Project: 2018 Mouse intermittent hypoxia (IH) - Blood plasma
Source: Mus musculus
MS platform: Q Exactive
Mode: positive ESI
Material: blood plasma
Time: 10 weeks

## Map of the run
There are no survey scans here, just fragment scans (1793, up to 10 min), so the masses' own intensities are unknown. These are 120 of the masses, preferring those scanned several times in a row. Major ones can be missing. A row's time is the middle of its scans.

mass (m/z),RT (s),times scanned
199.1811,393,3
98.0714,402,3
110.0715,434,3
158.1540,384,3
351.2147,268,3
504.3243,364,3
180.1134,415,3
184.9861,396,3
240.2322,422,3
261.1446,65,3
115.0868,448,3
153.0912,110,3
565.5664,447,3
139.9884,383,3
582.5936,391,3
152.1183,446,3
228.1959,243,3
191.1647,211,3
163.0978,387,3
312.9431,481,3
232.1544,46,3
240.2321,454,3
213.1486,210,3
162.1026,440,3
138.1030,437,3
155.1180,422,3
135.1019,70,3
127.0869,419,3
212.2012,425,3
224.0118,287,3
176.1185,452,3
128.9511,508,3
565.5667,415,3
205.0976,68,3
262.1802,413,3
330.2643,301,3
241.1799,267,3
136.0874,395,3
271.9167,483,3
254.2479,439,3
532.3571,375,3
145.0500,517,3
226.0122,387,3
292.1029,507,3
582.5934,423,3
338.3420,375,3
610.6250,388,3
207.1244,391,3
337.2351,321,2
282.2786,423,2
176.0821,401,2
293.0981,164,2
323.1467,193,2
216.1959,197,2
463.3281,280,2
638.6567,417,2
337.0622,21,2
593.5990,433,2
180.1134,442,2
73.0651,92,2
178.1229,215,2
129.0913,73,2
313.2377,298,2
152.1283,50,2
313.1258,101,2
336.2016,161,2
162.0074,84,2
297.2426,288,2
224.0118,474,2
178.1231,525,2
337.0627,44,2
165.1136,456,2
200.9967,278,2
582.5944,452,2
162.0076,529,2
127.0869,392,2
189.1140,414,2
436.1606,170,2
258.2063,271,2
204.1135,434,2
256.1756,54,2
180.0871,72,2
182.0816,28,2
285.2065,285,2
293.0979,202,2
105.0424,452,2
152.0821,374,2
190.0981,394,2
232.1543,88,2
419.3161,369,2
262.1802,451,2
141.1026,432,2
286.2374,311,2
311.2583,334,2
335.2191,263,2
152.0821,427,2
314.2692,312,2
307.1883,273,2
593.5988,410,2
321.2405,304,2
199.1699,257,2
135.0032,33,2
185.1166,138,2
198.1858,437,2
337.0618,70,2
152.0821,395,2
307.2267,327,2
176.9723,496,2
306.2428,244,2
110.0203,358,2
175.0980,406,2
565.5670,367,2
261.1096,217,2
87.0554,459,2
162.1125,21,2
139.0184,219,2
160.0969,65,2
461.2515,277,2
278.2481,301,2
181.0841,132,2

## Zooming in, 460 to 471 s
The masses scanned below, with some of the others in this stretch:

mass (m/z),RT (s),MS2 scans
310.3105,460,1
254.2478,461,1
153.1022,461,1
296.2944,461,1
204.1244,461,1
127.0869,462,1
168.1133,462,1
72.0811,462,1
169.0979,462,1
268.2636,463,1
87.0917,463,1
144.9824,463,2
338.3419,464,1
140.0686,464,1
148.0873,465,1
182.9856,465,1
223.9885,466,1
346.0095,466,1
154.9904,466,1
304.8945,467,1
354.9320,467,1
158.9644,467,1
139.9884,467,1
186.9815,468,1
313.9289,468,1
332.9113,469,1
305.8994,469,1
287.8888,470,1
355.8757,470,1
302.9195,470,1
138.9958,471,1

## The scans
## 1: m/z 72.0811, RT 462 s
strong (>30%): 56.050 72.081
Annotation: C4H10N+; most likely C4H9N as [M+H]+. No structure assigned. This scan alone may not settle the call.
Annotated peaks: m/z 56.050 C3H6N+ loss of CH4; m/z 72.081 C4H10N+ (precursor)
Ranked candidates for C4H9N [M+H]+: Pyrrolidine, C1CCNC1 35%; 3-Buten-1-amine, C=CCCN 6%; none of these 59%

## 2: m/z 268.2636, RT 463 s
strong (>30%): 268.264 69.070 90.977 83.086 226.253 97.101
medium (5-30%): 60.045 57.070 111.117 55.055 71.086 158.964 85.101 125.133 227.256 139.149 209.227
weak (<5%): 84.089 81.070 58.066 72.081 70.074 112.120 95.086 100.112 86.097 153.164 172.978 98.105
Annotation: Tentative composition C17H34NO+.
Annotated peaks: m/z 55.055 C4H7+; m/z 57.070 C4H9+; m/z 58.066 C3H8N+; m/z 60.045 C2H6NO+; m/z 69.070 C5H9+; m/z 71.086 C5H11+; m/z 72.081 C4H10N+; m/z 81.070 C6H9+; m/z 83.086 C6H11+; m/z 85.101 C6H13+; m/z 97.101 C7H13+; m/z 111.117 C8H15+; m/z 125.133 C9H17+; m/z 139.149 C10H19+; m/z 209.227 C15H29+ loss of C2H5NO; m/z 226.253 C15H32N+ loss of C2H2O; m/z 268.264 C17H34NO+ (precursor)

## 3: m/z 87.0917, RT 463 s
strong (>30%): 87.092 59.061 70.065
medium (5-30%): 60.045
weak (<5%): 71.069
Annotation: C4H11N2+; most likely C4H10N2 as [M+H]+. No structure assigned.
Annotated peaks: m/z 59.061 C2H7N2+ loss of C2H4; m/z 70.065 C4H8N+ loss of NH3; m/z 87.092 C4H11N2+ (precursor)
Ranked candidates for C4H10N2 [M+H]+: Piperazine, C1CNCCN1 40%; 2-methylazetidin-2-amine, CC1(N)CCN1 5%; pyrrolidin-3-amine, NC1CCNC1 4%; none of these 51%

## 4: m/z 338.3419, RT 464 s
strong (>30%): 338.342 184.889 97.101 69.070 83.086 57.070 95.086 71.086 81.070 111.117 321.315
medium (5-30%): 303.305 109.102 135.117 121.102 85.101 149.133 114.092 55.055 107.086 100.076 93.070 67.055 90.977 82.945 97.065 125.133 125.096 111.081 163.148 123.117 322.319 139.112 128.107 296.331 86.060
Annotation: Ion formula C22H44NO+; adduct and structure open.
Annotated peaks: m/z 55.055 C4H7+; m/z 57.070 C4H9+; m/z 67.055 C5H7+; m/z 69.070 C5H9+; m/z 71.086 C5H11+; m/z 81.070 C6H9+; m/z 83.086 C6H11+; m/z 85.101 C6H13+; m/z 86.060 C4H8NO+; m/z 93.070 C7H9+; m/z 95.086 C7H11+; m/z 97.065 C6H9O+; m/z 97.101 C7H13+; m/z 100.076 C5H10NO+; m/z 107.086 C8H11+; m/z 109.102 C8H13+; m/z 111.081 C7H11O+; m/z 111.117 C8H15+; m/z 114.092 C6H12NO+; m/z 121.102 C9H13+; m/z 123.117 C9H15+; m/z 125.096 C8H13O+; m/z 125.133 C9H17+; m/z 128.107 C7H14NO+; m/z 135.117 C10H15+; m/z 139.112 C9H15O+; m/z 149.133 C11H17+; m/z 163.148 C12H19+; m/z 296.331 C20H42N+ loss of C2H2O; m/z 303.305 C22H39+ loss of H2O + NH3; m/z 321.315 C22H41O+ loss of NH3; m/z 338.342 C22H44NO+ (precursor)

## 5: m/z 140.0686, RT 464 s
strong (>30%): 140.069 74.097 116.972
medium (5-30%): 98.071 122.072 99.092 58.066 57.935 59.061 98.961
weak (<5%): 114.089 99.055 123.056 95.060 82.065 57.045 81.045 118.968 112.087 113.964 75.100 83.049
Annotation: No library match. No confident formula. Low-mass fragments fit 99.055 C4H7N2O+, 98.071 C4H8N3+, 95.060 C5H7N2+, 59.061 C2H7N2+, 58.066 C3H8N+.

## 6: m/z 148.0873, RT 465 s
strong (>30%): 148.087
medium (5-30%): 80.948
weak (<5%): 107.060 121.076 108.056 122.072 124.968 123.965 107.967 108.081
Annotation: Tentative composition C8H10N3+.
Annotated peaks: m/z 107.060 C6H7N2+ loss of C2H3N; m/z 108.056 C5H6N3+ loss of C3H4; m/z 108.081 C7H10N+ loss of CN2; m/z 121.076 C7H9N2+ loss of HCN; m/z 122.072 C6H8N3+ loss of C2H2; m/z 148.087 C8H10N3+ (precursor)

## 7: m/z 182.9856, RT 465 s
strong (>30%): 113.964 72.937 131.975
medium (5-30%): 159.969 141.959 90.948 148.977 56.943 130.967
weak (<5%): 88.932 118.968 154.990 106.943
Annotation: Reads as inorganic or metal-containing ion.

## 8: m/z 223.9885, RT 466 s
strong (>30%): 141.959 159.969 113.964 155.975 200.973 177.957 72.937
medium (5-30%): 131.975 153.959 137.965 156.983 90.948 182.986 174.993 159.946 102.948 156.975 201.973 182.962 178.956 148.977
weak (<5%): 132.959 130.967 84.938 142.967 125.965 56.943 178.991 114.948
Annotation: Reads as inorganic or metal-containing ion.

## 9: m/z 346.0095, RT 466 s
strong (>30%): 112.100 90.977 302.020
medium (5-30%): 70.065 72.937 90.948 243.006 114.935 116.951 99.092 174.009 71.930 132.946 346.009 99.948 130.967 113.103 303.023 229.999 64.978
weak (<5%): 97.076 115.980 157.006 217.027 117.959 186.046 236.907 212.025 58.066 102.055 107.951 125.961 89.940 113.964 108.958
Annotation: Probably not a sample metabolite as such: iron adduct ion, FeC10H14N2O8+. This scan alone may not settle the call.

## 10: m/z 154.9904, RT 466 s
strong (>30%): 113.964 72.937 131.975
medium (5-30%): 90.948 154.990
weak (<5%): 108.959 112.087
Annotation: Reads as inorganic or metal-containing ion.

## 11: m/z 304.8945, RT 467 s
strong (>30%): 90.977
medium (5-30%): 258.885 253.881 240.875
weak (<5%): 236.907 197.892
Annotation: Reads as inorganic or metal-containing ion.

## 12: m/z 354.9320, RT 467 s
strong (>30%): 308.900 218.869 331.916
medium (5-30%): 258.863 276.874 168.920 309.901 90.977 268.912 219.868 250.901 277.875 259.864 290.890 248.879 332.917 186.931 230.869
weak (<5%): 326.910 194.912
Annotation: Reads as inorganic or metal-containing ion.

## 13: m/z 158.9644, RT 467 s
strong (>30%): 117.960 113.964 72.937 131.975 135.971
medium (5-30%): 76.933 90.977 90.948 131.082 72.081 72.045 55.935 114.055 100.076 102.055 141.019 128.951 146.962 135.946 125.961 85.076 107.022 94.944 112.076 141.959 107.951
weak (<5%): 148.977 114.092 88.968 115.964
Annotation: Reads as salt cluster ion.

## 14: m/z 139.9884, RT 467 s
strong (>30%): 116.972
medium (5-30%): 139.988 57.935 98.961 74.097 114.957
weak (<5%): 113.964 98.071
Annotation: Probably not a sample metabolite as such: nickel adduct ion, NiC4H6N2+.

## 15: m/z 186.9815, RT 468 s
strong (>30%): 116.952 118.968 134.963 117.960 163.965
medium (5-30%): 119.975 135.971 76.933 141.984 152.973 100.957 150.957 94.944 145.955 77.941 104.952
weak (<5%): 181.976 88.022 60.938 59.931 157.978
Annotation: Reads as inorganic or metal-containing ion.

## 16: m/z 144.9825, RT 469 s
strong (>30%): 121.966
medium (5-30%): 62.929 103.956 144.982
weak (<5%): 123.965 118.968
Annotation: Reads as inorganic or metal-containing ion.

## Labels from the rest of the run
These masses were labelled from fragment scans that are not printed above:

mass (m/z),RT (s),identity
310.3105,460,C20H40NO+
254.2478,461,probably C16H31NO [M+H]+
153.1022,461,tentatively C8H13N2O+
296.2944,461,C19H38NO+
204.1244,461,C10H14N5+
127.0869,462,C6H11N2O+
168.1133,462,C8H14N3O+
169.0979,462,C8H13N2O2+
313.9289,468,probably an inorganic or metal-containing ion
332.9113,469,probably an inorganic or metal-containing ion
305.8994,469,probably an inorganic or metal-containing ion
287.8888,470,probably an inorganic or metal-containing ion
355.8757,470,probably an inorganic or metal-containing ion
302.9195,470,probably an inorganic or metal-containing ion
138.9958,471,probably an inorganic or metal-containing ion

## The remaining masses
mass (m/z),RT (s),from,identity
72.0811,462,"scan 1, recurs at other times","probably C4H9N [M+H]+ (perhaps background, or a peak's tail)"
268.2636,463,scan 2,tentatively C17H34NO+
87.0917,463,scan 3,probably C4H10N2 [M+H]+
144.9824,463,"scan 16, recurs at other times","probably an inorganic or metal-containing ion (perhaps background, or a peak's tail)"
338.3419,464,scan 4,C22H44NO+
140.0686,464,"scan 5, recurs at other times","unknown (perhaps background, or a peak's tail)"
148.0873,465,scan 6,tentatively C8H10N3+
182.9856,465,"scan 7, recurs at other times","probably an inorganic or metal-containing ion (perhaps background, or a peak's tail)"
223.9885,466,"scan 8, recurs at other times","probably an inorganic or metal-containing ion (perhaps background, or a peak's tail)"
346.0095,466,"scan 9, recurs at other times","probably an iron adduct ion (perhaps background, or a peak's tail)"
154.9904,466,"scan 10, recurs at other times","probably an inorganic or metal-containing ion (perhaps background, or a peak's tail)"
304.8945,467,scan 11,probably an inorganic or metal-containing ion
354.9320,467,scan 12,probably an inorganic or metal-containing ion
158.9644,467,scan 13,probably a salt cluster ion
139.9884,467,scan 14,probably a nickel adduct ion
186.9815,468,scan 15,probably an inorganic or metal-containing ion